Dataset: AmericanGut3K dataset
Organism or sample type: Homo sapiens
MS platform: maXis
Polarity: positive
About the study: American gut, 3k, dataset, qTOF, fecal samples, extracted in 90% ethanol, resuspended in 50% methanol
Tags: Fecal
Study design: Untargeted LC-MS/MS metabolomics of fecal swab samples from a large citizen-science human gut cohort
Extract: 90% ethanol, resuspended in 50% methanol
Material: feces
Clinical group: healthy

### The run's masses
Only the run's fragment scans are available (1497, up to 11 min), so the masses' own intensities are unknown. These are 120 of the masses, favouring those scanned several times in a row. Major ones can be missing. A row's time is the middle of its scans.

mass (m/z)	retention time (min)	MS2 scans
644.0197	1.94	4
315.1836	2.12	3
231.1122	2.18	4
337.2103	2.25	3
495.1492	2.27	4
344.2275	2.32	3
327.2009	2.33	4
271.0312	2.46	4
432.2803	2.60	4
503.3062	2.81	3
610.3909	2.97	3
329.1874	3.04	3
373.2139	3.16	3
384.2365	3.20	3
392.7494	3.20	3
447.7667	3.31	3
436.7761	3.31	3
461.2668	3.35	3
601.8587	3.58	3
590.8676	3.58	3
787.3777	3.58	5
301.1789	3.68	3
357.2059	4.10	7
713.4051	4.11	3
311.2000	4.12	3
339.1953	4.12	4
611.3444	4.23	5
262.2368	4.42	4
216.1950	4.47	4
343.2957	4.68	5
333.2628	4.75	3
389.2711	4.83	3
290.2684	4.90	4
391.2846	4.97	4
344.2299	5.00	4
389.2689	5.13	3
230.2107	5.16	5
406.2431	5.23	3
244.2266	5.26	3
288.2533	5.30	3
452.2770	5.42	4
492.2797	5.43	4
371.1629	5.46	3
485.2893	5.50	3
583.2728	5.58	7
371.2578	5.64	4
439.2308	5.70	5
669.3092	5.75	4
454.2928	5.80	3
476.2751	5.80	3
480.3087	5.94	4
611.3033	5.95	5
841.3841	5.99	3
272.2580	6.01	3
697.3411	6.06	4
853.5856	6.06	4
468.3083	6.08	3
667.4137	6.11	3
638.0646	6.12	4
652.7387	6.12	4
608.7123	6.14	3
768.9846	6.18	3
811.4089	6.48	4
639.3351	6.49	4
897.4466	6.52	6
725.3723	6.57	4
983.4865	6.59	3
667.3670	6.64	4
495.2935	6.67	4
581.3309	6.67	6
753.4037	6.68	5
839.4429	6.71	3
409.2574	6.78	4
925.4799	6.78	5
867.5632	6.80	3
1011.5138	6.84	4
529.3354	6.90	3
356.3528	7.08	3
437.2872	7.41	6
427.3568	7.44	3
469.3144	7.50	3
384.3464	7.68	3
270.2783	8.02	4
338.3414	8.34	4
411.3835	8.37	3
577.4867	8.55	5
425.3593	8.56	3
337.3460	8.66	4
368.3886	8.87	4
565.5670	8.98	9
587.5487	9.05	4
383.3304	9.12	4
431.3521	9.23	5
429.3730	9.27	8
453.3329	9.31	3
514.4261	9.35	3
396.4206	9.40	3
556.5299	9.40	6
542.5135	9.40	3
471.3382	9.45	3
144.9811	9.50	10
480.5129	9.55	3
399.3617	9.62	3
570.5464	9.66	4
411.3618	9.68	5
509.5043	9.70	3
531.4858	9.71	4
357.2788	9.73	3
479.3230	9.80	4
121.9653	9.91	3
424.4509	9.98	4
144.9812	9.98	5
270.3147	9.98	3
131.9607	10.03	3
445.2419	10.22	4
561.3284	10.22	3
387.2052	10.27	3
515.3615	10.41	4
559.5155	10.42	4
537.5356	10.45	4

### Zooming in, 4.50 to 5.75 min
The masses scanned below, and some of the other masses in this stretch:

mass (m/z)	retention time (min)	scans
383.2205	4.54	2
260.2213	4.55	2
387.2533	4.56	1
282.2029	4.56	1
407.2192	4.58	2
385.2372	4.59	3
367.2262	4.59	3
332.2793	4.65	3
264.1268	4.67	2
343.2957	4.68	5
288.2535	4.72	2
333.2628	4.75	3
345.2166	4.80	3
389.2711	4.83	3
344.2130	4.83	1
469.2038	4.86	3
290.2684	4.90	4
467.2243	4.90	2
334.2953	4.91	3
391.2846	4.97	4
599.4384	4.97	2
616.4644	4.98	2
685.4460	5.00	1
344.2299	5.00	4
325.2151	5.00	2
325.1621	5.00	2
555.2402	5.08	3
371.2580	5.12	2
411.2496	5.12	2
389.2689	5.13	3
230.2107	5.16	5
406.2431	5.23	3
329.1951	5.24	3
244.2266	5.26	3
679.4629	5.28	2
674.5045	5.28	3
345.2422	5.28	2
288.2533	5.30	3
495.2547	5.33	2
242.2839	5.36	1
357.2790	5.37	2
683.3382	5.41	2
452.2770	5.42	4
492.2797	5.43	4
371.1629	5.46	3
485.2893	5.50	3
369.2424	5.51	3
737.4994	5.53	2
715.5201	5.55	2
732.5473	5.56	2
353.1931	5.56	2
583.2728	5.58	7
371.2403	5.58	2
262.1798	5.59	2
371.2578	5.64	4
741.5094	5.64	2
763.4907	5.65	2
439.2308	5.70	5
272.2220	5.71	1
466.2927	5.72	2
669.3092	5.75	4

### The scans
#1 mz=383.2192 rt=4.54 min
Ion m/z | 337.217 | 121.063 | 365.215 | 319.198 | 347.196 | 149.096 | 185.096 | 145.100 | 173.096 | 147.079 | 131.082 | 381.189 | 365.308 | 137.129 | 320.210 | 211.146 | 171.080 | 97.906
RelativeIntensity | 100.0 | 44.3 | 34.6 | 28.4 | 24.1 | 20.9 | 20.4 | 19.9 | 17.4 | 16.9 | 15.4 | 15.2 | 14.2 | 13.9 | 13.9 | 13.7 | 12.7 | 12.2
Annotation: Composition C24H31O4+; not identified further. This scan alone may not settle the call.

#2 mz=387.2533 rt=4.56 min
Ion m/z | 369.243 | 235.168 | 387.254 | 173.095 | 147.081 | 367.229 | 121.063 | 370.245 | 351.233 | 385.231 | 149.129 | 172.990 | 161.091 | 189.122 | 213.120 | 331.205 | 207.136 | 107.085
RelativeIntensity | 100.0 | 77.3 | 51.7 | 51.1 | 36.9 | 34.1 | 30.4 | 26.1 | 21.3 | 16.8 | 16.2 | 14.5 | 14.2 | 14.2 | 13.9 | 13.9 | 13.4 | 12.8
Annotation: Composition C24H35O4+; not identified further. (p = 0.99).
Candidates for C24H34O4 [M+H]+, with the chance of each:
7alpha-Hydroxy-3-oxochola-1,4-dien-24-oic Acid, CC(CCC(=O)O)C1CCC2C3C(O)CC4=CC(=O)C=CC4(C)C3CCC12C: 9%
CC(C)CC(=O)C1(O)CCC2C3CCC4=CC(=O)C=CC4(C)C3C(O)CC21C: 6%
CCC(=O)OC1C(C)CC2C3CCC4=CC(=O)C=CC4(C)C3C(O)CC21CC: 4%
not listed: 81%
Annotated peaks:
387.254 = precursor
369.243 = C24H33O3+ loss of H2O
351.233 = C24H31O2+ loss of 2 H2O
235.168 = C15H23O2+
207.136 = C13H19O2+
173.095 = C12H13O+
147.081 = C10H11O+
107.085 = C8H11+

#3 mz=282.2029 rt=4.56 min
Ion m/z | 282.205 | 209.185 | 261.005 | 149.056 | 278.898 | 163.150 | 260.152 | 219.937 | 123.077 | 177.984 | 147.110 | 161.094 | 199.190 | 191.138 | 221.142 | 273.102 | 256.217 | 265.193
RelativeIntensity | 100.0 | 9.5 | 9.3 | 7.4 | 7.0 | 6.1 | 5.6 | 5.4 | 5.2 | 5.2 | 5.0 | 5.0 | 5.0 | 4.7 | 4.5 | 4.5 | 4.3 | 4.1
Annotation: Best ion formula, uncertain: C14H29NNaO3+. Another ion of the same compound would help confirm this.

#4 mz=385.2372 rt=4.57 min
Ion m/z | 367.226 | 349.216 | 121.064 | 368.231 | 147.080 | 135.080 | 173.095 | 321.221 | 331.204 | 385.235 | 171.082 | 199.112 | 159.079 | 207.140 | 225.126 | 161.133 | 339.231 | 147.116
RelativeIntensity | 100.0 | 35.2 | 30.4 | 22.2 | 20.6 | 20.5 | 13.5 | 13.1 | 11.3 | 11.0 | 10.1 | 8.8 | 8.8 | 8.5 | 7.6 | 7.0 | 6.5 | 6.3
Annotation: Composition C24H33O4+; not identified further. (p = 0.99).
Annotated peaks:
385.235 = precursor
367.226 = C24H31O3+ loss of H2O
349.216 = C24H29O2+ loss of 2 H2O
339.231 = C23H31O2+ loss of CH2O2
331.204 = C24H27O+ loss of 3 H2O
321.221 = C23H29O+ loss of CH2O2 + H2O
225.126 = C16H17O+
199.112 = C14H15O+
173.095 = C12H13O+
161.133 = C12H17+
147.116 = C11H15+
147.080 = C10H11O+
135.080 = C9H11O+
121.064 = C8H9O+

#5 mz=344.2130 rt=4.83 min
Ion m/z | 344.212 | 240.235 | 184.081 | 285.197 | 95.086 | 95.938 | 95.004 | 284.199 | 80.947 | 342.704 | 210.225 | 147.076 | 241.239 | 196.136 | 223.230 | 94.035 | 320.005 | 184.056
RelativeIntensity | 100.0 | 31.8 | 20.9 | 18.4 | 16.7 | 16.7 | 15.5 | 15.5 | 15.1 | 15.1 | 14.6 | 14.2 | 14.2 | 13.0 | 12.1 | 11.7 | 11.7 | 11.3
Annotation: Low-mass fragments fit 147.076 C5H11N2O3+, 95.086 C7H11+.

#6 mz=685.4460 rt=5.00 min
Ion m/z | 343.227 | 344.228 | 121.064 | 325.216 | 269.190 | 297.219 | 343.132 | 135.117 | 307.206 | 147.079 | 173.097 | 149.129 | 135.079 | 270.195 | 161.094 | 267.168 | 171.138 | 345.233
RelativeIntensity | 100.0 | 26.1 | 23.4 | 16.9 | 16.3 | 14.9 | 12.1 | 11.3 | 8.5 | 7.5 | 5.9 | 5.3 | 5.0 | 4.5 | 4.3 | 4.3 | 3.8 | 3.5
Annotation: Composition C44H61O6+; not identified further. (p = 0.93). Class: Steroids and steroid derivatives.
Annotated peaks:
343.227 = C22H31O3+
343.132 = C23H19O3+
325.216 = C22H29O2+
307.206 = C22H27O+
297.219 = C21H29O+
269.190 = C19H25O+
135.117 = C10H15+
135.079 = C9H11O+
121.064 = C8H9O+

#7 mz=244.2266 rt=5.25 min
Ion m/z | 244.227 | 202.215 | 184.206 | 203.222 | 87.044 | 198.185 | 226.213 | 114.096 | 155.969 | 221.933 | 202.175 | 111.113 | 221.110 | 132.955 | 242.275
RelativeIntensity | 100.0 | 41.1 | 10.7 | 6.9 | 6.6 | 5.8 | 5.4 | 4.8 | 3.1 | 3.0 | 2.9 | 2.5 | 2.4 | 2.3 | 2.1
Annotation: C14H30NO2+; most likely C14H29NO2 as [M+H]+. No structure assigned. This scan alone may not settle the call. (p = 0.79).
Annotated peaks:
244.227 = precursor
202.215 = C12H28NO+ loss of C2H2O
198.185 = C12H24NO+ loss of C2H6O
184.206 = C12H26N+ loss of C2H4O2
87.044 = C4H7O2+

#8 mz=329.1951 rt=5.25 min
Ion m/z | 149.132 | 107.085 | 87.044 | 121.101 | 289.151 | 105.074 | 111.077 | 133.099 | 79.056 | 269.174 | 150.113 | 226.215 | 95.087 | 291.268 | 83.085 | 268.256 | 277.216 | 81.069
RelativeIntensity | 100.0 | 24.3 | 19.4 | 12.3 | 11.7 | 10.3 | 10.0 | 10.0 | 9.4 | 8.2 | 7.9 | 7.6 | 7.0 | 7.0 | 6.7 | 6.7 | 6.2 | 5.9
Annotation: Best ion formula, uncertain: C17H29O6+. (p = 0.64).
Candidates for C17H28O6 [M+H]+, with the chance of each:
2-(1-adamantylmethoxy)-6-(hydroxymethyl)oxane-3,4,5-triol, OCC1OC(OCC23CC4CC(CC(C4)C2)C3)C(O)C(O)C1O: 14%
not listed: 86%
Annotated peaks:
269.174 = C15H25O4+ loss of C2H4O2
149.132 = C11H17+
121.101 = C9H13+
107.085 = C8H11+
87.044 = C4H7O2+
83.085 = C6H11+
81.069 = C6H9+

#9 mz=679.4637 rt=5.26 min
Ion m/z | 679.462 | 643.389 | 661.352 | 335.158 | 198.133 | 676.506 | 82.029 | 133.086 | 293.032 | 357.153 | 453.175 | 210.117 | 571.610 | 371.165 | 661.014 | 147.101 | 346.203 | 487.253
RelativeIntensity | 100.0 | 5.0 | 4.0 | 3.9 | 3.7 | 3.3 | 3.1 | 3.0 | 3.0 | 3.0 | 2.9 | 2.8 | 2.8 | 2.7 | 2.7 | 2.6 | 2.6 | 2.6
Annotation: Best ion formula, uncertain: C33H68NaO12+. Another ion of the same compound would help confirm this.

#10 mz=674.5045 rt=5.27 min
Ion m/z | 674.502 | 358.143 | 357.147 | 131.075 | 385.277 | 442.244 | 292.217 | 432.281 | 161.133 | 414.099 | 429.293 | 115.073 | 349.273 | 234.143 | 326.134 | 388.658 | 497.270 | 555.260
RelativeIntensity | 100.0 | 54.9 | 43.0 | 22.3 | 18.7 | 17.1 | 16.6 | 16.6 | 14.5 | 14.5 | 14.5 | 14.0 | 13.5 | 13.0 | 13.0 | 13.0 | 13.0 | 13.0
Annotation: Best ion formula, uncertain: C33H72NO12+. This scan alone may not settle the call.

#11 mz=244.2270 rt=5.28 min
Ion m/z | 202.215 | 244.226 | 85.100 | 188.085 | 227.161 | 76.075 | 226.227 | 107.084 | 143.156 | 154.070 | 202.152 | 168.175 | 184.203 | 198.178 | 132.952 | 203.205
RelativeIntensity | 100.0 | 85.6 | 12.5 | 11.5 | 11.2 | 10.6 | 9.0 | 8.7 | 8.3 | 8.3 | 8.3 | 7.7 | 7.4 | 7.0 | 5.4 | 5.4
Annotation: Composition C14H30NO2+; not identified further. This scan alone may not settle the call.

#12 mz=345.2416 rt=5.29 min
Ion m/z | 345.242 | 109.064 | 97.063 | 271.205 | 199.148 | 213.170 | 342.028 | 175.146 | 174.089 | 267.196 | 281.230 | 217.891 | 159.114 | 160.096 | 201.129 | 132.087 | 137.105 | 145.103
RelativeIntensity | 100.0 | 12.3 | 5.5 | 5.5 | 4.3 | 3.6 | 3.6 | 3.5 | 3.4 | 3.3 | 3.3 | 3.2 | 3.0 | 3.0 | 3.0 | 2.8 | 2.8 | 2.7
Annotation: C22H33O3+; most likely C22H32O3 as [M+H]+. No structure assigned.

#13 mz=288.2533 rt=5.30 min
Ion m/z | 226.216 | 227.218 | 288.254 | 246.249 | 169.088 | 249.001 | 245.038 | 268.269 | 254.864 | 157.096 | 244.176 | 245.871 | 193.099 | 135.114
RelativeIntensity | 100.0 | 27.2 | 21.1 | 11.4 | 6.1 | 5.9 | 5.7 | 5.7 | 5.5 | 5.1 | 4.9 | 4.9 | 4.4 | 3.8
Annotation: Best ion formula, uncertain: C16H34NO3+. This scan alone may not settle the call. (p = 0.89).
Annotated peaks:
288.254 = precursor
226.216 = C14H28NO+ loss of C2H6O2

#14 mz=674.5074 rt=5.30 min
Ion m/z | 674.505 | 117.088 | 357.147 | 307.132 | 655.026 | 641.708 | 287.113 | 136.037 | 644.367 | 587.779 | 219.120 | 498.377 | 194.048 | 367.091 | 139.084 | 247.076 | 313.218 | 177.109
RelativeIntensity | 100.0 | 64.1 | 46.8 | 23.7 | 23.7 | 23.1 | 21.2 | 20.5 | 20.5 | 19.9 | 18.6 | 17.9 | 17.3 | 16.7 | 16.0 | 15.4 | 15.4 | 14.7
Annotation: Composition C33H72NO12+; not identified further. This scan alone may not settle the call. Much of the strong signal is not assigned to this ion.

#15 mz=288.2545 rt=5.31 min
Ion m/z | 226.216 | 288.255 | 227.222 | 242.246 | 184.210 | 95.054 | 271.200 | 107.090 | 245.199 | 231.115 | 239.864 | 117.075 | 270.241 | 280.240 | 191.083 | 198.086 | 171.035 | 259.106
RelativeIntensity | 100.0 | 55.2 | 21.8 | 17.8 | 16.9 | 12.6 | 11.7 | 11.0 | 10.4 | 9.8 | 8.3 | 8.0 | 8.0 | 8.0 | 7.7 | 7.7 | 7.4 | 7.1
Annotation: Candidate ion formulas, none certain: C16H34NO3+ 0.63. If right, neutral C16H33NO3, [M+H]+. Under C16H34NO3+: fragment formulas: 270.241 C16H32NO2+, 242.246 C15H32NO+, 226.216 C14H28NO+.

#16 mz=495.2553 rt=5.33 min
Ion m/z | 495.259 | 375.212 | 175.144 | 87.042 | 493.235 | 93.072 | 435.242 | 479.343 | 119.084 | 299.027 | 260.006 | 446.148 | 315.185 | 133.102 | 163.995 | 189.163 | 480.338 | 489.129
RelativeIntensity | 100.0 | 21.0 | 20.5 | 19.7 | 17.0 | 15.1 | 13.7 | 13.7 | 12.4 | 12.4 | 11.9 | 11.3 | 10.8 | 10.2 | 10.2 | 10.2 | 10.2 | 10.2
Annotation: Best ion formula, uncertain: C24H40NaO9+. This scan alone may not settle the call.

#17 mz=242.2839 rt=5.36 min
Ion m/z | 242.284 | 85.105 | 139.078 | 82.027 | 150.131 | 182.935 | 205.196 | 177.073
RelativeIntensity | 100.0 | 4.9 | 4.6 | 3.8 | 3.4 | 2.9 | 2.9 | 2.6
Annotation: Best ion formula, uncertain: C16H36N+.

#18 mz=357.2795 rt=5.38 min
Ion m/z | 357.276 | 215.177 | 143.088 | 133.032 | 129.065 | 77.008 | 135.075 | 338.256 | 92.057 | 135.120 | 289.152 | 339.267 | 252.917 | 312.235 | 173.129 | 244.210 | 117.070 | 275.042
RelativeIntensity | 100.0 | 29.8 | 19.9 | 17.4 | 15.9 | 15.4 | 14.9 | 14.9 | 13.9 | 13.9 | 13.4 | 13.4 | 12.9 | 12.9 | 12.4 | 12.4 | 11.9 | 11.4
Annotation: Best ion formula, uncertain: C24H37O2+.

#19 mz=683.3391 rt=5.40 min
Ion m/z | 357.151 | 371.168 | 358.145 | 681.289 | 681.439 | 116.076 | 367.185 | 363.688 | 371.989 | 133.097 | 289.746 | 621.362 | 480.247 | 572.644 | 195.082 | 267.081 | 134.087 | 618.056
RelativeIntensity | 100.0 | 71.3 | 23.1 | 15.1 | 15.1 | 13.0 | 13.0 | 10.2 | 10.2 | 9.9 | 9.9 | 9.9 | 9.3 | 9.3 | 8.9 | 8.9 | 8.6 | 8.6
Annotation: Low-mass fragments fit 133.097 C5H13N2O2+.

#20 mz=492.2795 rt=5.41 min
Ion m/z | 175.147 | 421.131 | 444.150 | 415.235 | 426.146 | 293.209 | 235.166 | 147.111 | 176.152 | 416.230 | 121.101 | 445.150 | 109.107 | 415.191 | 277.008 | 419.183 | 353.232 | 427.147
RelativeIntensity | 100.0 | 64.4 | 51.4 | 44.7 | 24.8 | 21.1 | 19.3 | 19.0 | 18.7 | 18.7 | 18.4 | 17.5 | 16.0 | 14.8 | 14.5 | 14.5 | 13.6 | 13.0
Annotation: Composition C23H42NO10+; not identified further. This scan alone may not settle the call. Much of the strong signal is not assigned to this ion.

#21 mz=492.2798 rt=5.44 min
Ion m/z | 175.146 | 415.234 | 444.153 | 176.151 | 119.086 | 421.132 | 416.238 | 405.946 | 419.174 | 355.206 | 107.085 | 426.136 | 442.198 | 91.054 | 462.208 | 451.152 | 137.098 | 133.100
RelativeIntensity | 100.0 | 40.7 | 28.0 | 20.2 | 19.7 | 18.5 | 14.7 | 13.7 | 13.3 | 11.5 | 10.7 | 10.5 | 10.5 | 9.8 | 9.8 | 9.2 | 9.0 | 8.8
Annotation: Composition C23H42NO10+; not identified further. This scan alone may not settle the call. Much of the strong signal is not assigned to this ion.

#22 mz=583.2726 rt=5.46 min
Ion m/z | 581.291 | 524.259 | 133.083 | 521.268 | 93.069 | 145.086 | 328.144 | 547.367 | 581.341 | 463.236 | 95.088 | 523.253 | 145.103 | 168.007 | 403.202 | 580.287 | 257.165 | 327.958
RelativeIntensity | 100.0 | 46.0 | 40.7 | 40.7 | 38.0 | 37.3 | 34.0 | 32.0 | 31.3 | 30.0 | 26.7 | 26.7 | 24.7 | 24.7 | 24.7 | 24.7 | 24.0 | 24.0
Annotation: Neutral losses: C2H4O2 to 523.253. Low-mass fragments fit 145.086 C7H13O3+.

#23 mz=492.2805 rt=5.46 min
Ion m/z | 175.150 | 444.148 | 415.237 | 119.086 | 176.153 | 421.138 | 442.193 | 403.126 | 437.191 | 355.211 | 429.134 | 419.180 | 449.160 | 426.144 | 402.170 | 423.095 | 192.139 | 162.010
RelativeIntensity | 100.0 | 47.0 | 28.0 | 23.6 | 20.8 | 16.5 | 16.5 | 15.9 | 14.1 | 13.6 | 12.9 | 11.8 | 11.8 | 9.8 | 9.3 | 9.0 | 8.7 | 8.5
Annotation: Best ion formula, uncertain: C23H42NO10+. This scan alone may not settle the call. Much of the strong signal is not assigned to this ion.

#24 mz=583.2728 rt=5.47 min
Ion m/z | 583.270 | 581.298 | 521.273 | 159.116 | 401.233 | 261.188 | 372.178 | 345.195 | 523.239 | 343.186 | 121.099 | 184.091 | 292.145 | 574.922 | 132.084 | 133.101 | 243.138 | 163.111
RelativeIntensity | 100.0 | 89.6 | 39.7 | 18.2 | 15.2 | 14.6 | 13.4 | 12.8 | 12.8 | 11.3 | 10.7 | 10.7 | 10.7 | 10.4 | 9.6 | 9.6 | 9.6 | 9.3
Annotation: Best ion formula, uncertain: C27H44NaO12+. This scan alone may not settle the call.

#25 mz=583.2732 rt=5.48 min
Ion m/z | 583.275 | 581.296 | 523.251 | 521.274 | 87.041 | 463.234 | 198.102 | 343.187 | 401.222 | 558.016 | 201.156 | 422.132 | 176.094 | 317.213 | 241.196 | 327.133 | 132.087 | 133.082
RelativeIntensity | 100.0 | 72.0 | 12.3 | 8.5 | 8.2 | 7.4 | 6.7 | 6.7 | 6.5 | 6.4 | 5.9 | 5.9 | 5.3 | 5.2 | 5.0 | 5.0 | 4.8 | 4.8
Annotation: Best ion formula, uncertain: C27H44NaO12+. This scan alone may not settle the call.

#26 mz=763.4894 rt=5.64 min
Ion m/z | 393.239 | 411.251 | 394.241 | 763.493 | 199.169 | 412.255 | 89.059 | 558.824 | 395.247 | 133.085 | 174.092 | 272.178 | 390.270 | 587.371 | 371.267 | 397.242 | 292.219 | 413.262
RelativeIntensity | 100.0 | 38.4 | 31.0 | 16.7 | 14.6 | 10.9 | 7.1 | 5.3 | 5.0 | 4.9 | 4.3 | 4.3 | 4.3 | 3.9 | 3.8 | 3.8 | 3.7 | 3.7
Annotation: Best ion formula, uncertain: C48H68NaO6+. (p = 0.64).
Annotated peaks:
763.493 = precursor
199.169 = C12H23O2+

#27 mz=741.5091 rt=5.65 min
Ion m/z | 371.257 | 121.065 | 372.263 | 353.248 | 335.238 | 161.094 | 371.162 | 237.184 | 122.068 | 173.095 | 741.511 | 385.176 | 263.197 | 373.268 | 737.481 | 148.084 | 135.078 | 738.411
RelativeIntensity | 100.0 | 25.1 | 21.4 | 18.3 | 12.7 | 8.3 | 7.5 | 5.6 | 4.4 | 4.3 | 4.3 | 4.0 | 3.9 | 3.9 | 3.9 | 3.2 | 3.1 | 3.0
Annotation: Composition C48H69O6+; not identified further. (p = 0.99).
Annotated peaks:
741.511 = precursor
371.257 = C24H35O3+
371.162 = C25H23O3+
353.248 = C24H33O2+
335.238 = C24H31O+
237.184 = C15H25O2+
173.095 = C12H13O+
121.065 = C8H9O+

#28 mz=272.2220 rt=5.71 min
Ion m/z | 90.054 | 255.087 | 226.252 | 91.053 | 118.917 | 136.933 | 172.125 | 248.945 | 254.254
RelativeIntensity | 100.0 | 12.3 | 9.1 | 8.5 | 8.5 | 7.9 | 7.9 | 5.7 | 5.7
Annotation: C15H30NO3+; most likely C15H29NO3 as [M+H]+. No structure assigned. (p = 0.95).
Annotated peaks:
91.053 = C7H7+
90.054 = C3H8NO2+

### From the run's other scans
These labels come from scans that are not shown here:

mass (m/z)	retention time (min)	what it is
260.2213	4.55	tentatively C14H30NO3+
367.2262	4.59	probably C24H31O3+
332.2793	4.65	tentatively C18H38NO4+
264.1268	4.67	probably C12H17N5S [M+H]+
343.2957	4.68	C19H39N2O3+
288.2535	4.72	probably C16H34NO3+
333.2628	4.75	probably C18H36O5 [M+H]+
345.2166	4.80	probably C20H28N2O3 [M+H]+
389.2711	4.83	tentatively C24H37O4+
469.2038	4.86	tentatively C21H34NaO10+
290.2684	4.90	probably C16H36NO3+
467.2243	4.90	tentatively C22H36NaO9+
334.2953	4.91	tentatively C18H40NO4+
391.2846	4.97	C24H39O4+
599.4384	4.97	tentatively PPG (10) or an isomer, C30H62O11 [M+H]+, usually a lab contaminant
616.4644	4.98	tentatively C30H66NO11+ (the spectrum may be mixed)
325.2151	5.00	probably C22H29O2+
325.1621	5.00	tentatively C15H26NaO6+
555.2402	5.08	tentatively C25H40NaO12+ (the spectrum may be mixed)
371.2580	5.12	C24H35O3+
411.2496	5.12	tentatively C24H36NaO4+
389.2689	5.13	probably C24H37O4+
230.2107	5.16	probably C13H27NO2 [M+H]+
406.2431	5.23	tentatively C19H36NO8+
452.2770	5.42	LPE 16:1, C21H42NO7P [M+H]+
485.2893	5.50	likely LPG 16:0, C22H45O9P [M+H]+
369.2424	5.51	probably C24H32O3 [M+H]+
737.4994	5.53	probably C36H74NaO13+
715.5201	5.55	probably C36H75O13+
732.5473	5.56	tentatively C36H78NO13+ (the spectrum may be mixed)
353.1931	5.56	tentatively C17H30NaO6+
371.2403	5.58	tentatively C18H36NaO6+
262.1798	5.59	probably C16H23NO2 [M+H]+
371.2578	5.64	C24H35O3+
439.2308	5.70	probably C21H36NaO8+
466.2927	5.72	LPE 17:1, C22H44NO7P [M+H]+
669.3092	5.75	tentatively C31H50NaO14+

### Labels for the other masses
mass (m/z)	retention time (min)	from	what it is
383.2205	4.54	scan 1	probably C24H31O4+
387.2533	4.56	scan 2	C24H35O4+
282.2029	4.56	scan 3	tentatively C14H29NNaO3+
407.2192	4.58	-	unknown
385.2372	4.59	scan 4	C24H33O4+
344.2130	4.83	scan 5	unknown
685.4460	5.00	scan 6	C44H61O6+
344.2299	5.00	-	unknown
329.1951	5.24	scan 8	tentatively C17H29O6+
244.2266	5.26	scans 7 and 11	probably C14H29NO2 [M+H]+
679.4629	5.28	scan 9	tentatively C33H68NaO12+
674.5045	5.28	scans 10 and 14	tentatively C33H72NO12+
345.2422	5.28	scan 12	probably C22H32O3 [M+H]+
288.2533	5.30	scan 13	tentatively C16H34NO3+
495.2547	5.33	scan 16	tentatively C24H40NaO9+
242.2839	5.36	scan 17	tentatively C16H36N+
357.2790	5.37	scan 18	tentatively C24H37O2+
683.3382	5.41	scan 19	unknown
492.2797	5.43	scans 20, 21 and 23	probably C23H42NO10+ (the spectrum may be mixed)
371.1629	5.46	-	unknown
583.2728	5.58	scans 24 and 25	tentatively C27H44NaO12+
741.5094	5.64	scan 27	C48H69O6+
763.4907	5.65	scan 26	tentatively C48H68NaO6+
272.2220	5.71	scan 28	probably C15H29NO3 [M+H]+